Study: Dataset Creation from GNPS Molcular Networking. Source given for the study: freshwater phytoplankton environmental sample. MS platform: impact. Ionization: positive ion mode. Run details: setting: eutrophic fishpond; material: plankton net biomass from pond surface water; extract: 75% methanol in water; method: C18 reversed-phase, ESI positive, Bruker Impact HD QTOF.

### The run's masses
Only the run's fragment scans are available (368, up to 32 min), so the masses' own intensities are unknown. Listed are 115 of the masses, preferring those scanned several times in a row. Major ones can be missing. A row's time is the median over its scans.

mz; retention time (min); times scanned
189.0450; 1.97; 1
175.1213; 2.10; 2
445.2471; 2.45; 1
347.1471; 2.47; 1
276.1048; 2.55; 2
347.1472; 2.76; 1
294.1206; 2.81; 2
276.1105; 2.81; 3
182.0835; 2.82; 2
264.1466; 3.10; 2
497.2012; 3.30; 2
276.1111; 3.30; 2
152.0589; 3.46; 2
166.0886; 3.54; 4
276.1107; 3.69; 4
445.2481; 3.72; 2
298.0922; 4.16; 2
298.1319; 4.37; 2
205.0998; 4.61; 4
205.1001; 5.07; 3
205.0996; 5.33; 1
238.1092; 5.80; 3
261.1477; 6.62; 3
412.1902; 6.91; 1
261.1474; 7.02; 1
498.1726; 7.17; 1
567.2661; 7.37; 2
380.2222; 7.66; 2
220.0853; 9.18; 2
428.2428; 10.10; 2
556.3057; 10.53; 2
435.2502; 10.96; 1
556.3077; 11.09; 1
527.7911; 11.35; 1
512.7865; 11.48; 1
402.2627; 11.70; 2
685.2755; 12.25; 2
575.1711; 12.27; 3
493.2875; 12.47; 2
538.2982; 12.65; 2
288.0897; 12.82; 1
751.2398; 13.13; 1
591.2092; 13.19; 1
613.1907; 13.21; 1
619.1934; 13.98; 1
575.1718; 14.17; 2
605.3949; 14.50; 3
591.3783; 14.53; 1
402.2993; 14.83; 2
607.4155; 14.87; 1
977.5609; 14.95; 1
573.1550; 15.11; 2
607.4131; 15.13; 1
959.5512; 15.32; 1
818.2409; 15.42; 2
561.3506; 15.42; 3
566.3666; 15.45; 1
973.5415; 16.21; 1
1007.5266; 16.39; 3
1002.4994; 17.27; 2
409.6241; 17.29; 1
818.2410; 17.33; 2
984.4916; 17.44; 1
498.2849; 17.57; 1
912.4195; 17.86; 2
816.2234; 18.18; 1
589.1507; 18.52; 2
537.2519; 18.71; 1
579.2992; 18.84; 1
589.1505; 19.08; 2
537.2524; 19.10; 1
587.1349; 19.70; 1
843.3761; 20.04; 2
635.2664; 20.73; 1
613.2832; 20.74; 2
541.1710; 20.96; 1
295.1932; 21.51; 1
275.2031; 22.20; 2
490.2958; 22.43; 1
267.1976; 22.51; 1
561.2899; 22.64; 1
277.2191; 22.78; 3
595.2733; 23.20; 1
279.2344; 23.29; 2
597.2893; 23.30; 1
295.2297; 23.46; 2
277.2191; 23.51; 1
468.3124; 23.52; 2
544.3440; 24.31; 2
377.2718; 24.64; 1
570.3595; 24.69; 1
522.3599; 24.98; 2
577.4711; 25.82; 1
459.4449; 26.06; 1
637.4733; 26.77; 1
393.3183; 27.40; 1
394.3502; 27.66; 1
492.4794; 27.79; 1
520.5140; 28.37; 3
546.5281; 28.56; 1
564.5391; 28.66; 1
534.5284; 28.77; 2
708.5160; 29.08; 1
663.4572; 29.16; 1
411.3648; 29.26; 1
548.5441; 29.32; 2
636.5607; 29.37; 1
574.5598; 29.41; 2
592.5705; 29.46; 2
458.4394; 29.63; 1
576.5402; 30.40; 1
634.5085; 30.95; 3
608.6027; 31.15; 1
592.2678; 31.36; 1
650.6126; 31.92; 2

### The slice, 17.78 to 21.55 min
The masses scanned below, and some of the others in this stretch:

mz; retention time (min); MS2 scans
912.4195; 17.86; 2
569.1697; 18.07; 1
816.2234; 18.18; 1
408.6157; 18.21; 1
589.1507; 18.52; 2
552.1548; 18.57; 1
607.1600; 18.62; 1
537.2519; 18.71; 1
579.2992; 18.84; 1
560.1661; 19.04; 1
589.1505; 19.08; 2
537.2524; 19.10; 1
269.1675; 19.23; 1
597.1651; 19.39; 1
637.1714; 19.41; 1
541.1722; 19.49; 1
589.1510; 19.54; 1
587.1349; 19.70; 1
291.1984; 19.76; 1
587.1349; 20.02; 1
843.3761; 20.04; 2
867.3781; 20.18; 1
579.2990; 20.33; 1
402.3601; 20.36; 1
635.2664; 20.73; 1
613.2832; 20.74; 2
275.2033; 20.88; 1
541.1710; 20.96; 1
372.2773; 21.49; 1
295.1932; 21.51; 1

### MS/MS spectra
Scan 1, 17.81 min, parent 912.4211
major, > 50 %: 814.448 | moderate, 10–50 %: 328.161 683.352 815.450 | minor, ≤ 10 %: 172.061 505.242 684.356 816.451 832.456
Likely formula C39H61N9O14S ([M+H]+, ion C39H62N9O14S+). Class: Peptidomimetics.
Fragment ions:
- m/z 172.061 C7H10NO4+
- m/z 814.448 C39H60N9O10+ (loss of H2O4S)
- m/z 832.456 C39H62N9O11+ (loss of SO3)

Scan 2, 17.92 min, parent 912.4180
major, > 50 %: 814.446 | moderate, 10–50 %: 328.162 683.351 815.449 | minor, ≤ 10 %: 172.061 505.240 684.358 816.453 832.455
Likely formula C39H61N9O14S ([M+H]+, ion C39H62N9O14S+). Class: Peptidomimetics.
Fragment ions:
- m/z 172.061 C7H10NO4+
- m/z 814.446 C39H60N9O10+ (loss of H2O4S)
- m/z 832.455 C39H62N9O11+ (loss of SO3)

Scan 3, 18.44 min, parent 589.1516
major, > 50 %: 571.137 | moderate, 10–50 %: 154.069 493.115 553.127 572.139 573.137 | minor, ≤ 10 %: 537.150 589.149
Neutral losses: H2O to 571.137, 2 H2O to 553.127.

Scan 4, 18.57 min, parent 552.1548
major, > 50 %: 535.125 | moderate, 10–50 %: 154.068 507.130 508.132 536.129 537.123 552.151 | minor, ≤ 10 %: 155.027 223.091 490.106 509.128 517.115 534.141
Formula candidates: C28H25F2N3O5P+, score 0.21. Neutral losses: NH3 to 535.125, CH3NO to 507.130.

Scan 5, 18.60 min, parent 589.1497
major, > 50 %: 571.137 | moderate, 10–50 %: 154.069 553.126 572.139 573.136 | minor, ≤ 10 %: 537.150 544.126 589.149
Formula candidates: C31H24ClF2N4O4+, score 0.16. Neutral losses: 2 H2O to 553.126.

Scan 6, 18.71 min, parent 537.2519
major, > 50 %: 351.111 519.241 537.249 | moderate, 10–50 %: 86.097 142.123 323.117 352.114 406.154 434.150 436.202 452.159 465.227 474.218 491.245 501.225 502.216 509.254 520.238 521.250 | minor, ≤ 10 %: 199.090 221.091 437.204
Neutral losses: CO to 509.254, 2 H2O to 501.225. By mass alone: 142.123 C8H16NO+, 86.097 C5H12N+.

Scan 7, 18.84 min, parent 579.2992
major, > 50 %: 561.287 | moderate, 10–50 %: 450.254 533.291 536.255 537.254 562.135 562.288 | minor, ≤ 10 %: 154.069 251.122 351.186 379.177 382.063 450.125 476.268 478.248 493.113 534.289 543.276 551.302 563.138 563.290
Neutral losses: CH2O2 to 533.291, C5H7NO3 to 450.254.

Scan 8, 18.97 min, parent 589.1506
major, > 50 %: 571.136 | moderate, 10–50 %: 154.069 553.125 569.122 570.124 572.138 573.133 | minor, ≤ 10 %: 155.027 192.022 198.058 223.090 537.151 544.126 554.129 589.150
Neutral losses: H2O to 571.136, 2 H2O to 553.125.

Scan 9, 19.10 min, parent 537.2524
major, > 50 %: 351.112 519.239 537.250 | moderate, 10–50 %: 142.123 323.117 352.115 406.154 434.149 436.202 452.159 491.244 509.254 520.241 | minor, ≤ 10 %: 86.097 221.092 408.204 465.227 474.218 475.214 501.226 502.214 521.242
Neutral losses: H2O to 519.239, CO to 509.254, CH2O2 to 491.244. By mass alone: 142.123 C8H16NO+, 86.097 C5H12N+.

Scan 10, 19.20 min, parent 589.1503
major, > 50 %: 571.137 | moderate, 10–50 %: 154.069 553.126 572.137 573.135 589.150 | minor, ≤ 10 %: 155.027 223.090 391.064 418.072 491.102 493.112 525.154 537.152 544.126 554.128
Neutral losses: H2O to 571.137, 2 H2O to 553.126.

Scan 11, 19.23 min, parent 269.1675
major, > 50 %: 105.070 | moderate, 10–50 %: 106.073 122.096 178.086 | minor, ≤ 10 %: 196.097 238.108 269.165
Tentatively 1,3-Diphenethylurea, O=C(NCCc1ccccc1)NCCc1ccccc1 (C17H20N2O, [M+H]+). Class: Benzene and substituted derivatives.
Fragment ions:
- m/z 105.070 C8H9+
- m/z 122.096 C8H12N+
- m/z 269.165 C17H21N2O+ (precursor)
Candidates for C17H20N2O [M+H]+, with the chance of each:
- 1,3-Diphenethylurea, O=C(NCCc1ccccc1)NCCc1ccccc1 (59%)
- other (41%)

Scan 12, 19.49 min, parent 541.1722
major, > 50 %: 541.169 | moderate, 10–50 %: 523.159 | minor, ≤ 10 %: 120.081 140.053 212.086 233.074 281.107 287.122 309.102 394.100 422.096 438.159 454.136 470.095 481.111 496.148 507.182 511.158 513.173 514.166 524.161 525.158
Likely formula C25H28N6O4S2 ([M+H]+, ion C25H29N6O4S2+).
Fragment ions:
- m/z 120.081 C8H10N+
- m/z 140.053 C7H10NS+
- m/z 212.086 C9H14N3OS+
- m/z 233.074 C12H13N2OS+
- m/z 422.096 C17H20N5O4S2+
- m/z 438.159 C22H24N5O3S+
- m/z 454.136 C22H24N5O2S2+ (loss of C3H5NO2)
- m/z 470.095 C21H20N5O4S2+ (loss of C4H9N)
- m/z 481.111 C22H21N6O3S2+ (loss of C3H8O)
- m/z 496.148 C24H26N5O3S2+ (loss of CH3NO)
- m/z 507.182 C25H27N6O4S+ (loss of H2S)
- m/z 511.158 C24H27N6O3S2+ (loss of CH2O)
- m/z 513.173 C24H29N6O3S2+ (loss of CO)
- m/z 523.159 C25H27N6O3S2+ (loss of H2O)
- m/z 541.169 C25H29N6O4S2+ (precursor)

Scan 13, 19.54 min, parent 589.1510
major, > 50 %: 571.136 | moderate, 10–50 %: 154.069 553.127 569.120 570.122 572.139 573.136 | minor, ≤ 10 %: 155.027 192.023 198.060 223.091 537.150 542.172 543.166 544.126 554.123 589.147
Formula C24H25FN8O5S2 ([M+H]+), rings plus double bonds: 16. No structure assigned.
Fragment ions:
- m/z 154.069 C8H12NS+
- m/z 155.027 C6H7N2OS+
- m/z 192.023 C8H6N3OS+
- m/z 544.126 C23H23FN7O4S2+ (loss of CH3NO)
- m/z 553.127 C24H22FN8O3S2+ (loss of 2 H2O)
- m/z 571.136 C24H24FN8O4S2+ (loss of H2O)
- m/z 589.147 C24H26FN8O5S2+ (precursor)

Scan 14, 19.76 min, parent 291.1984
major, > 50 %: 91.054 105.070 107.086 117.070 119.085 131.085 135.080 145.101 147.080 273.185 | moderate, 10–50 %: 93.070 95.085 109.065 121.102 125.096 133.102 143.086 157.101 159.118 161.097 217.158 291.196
Ion formula C18H27O3+; adduct and structure open.
Fragment ions:
- m/z 91.054 C7H7+
- m/z 93.070 C7H9+
- m/z 95.085 C7H11+
- m/z 105.070 C8H9+
- m/z 107.086 C8H11+
- m/z 109.065 C7H9O+
- m/z 117.070 C9H9+
- m/z 119.085 C9H11+
- m/z 121.102 C9H13+
- m/z 125.096 C8H13O+
- m/z 131.085 C10H11+
- m/z 133.102 C10H13+
- m/z 135.080 C9H11O+
- m/z 143.086 C11H11+
- m/z 145.101 C11H13+
- m/z 147.080 C10H11O+
- m/z 157.101 C12H13+
- m/z 159.118 C12H15+
- m/z 161.097 C11H13O+
- m/z 217.158 C15H21O+ (loss of C3H6O2)
- m/z 273.185 C18H25O2+ (loss of H2O)
- m/z 291.196 C18H27O3+ (precursor)

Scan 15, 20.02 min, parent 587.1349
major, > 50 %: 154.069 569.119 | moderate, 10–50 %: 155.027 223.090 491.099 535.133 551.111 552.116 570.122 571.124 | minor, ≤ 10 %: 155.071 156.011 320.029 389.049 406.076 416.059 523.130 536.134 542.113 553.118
Neutral losses: H2O to 569.119, 2 H2O to 551.111.

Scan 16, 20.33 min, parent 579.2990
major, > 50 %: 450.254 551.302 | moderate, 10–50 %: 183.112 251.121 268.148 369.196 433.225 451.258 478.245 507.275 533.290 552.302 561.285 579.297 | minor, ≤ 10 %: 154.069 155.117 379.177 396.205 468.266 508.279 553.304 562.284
Formula candidates: C26H47N2O10S+, score 0.12. Neutral losses: H2O to 561.285, CH2O2 to 533.290, C5H7NO3 to 450.254.

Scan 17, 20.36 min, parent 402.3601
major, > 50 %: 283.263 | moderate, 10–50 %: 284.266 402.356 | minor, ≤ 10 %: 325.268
Best ion formula, uncertain: C23H48NO4+.
Fragment ions:
- m/z 283.263 C18H35O2+
- m/z 402.356 C23H48NO4+ (precursor)

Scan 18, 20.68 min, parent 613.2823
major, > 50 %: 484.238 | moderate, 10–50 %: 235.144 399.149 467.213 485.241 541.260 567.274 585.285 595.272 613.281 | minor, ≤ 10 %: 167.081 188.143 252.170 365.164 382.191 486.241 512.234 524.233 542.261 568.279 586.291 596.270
Likely formula C30H40N6O6S ([M+H]+, ion C30H41N6O6S+). Class: Carboxylic acids and derivatives.
Fragment ions:
- m/z 167.081 C8H11N2O2+
- m/z 188.143 C13H18N+
- m/z 235.144 C13H19N2O2+
- m/z 252.170 C13H22N3O2+
- m/z 365.164 C17H25N4O3S+
- m/z 399.149 C20H23N4O3S+
- m/z 484.238 C25H34N5O3S+
- m/z 512.234 C26H34N5O4S+
- m/z 524.233 C27H34N5O4S+ (loss of C3H7NO2)
- m/z 541.260 C27H37N6O4S+ (loss of C3H4O2)
- m/z 567.274 C29H39N6O4S+ (loss of CH2O2)
- m/z 585.285 C29H41N6O5S+ (loss of CO)
- m/z 595.272 C30H39N6O5S+ (loss of H2O)
- m/z 613.281 C30H41N6O6S+ (precursor)

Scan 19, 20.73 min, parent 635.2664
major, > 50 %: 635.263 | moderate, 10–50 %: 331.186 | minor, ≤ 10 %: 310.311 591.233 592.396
Elutes with scan 18, and the two masses fit one molecule, C30H40N6O6S, as [M+H]+ there and [M+Na]+ here. So this ion is probably C30H40N6NaO6S+.

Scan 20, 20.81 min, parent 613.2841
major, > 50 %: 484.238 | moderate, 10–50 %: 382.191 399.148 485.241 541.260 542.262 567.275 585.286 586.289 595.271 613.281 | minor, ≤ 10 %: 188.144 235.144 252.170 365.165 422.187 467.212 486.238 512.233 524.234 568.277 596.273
Likely formula C30H40N6O6S ([M+H]+, ion C30H41N6O6S+). Class: Carboxylic acids and derivatives.
Fragment ions:
- m/z 188.144 C13H18N+
- m/z 235.144 C13H19N2O2+
- m/z 252.170 C13H22N3O2+
- m/z 365.165 C17H25N4O3S+
- m/z 399.148 C20H23N4O3S+
- m/z 467.212 C25H31N4O3S+
- m/z 484.238 C25H34N5O3S+
- m/z 512.233 C26H34N5O4S+
- m/z 524.234 C27H34N5O4S+ (loss of C3H7NO2)
- m/z 541.260 C27H37N6O4S+ (loss of C3H4O2)
- m/z 567.275 C29H39N6O4S+ (loss of CH2O2)
- m/z 585.286 C29H41N6O5S+ (loss of CO)
- m/z 595.271 C30H39N6O5S+ (loss of H2O)
- m/z 613.281 C30H41N6O6S+ (precursor)

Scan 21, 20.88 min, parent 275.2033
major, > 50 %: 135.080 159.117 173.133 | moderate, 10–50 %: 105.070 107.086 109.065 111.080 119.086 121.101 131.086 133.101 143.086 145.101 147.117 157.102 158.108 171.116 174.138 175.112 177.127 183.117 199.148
Ion formula C18H27O2+; adduct and structure open. Class: Prenol lipids.
Fragment ions:
- m/z 105.070 C8H9+
- m/z 107.086 C8H11+
- m/z 109.065 C7H9O+
- m/z 111.080 C7H11O+
- m/z 119.086 C9H11+
- m/z 121.101 C9H13+
- m/z 131.086 C10H11+
- m/z 133.101 C10H13+
- m/z 135.080 C9H11O+
- m/z 143.086 C11H11+
- m/z 145.101 C11H13+
- m/z 147.117 C11H15+
- m/z 157.102 C12H13+
- m/z 158.108 C12H14+•
- m/z 159.117 C12H15+
- m/z 171.116 C13H15+
- m/z 173.133 C13H17+
- m/z 175.112 C12H15O+
- m/z 177.127 C12H17O+ (loss of C6H10O)
- m/z 199.148 C15H19+ (loss of C3H8O2)

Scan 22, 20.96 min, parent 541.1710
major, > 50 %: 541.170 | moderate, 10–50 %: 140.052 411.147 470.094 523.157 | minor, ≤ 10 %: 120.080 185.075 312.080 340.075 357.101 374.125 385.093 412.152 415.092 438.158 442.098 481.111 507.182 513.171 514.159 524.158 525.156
Formula candidates: C24H33N2O8S2+, score 0.12. Neutral losses: H2O to 523.157, CO to 513.171. By mass alone: 120.080 C8H10N+. Commonly read as 120.080 (phenylalanine immonium), though other structures fit.

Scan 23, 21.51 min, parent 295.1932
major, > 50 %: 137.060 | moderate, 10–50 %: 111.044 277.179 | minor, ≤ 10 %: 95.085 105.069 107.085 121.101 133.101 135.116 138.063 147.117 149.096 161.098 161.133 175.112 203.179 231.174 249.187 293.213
Likely formula C17H26O4 ([M+H]+, ion C17H27O4+).
Fragment ions:
- m/z 95.085 C7H11+
- m/z 105.069 C8H9+
- m/z 107.085 C8H11+
- m/z 111.044 C6H7O2+
- m/z 121.101 C9H13+
- m/z 133.101 C10H13+
- m/z 135.116 C10H15+
- m/z 137.060 C8H9O2+
- m/z 147.117 C11H15+
- m/z 149.096 C10H13O+
- m/z 161.133 C12H17+
- m/z 175.112 C12H15O+
- m/z 203.179 C15H23+ (loss of C2H4O4)
- m/z 231.174 C16H23O+ (loss of CH2O2 + H2O)
- m/z 277.179 C17H25O3+ (loss of H2O)

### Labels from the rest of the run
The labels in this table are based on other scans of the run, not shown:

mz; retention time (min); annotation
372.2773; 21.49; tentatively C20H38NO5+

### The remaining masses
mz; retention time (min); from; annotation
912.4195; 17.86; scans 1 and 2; probably C39H61N9O14S [M+H]+
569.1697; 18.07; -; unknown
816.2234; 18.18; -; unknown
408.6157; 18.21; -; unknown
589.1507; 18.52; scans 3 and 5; unknown
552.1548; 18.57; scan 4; unknown
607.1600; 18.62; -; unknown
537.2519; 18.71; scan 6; unknown
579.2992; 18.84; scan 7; unknown
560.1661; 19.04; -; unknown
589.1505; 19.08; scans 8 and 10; unknown
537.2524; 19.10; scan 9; unknown
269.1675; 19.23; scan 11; tentatively 1,3-Diphenethylurea, C17H20N2O [M+H]+
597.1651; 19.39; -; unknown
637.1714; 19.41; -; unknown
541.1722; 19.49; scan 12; probably C25H28N6O4S2 [M+H]+
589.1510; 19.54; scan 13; probably C24H25FN8O5S2 [M+H]+
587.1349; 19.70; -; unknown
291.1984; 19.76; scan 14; C18H27O3+
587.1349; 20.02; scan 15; unknown
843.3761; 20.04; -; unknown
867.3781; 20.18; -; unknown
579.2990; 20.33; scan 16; unknown
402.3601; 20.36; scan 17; tentatively C23H48NO4+
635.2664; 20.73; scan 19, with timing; probably [M+Na]+ of the molecule that gives 613.2832 (C30H40N6O6S)
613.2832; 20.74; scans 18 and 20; probably C30H40N6O6S [M+H]+
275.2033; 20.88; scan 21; C18H27O2+
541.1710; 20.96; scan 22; unknown
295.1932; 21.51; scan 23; probably C17H26O4 [M+H]+

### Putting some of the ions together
- At 20.74 min, 2 masses probably come from one molecule, C30H40N6O6S: 613.2832 [M+H]+ and 635.2664 [M+Na]+.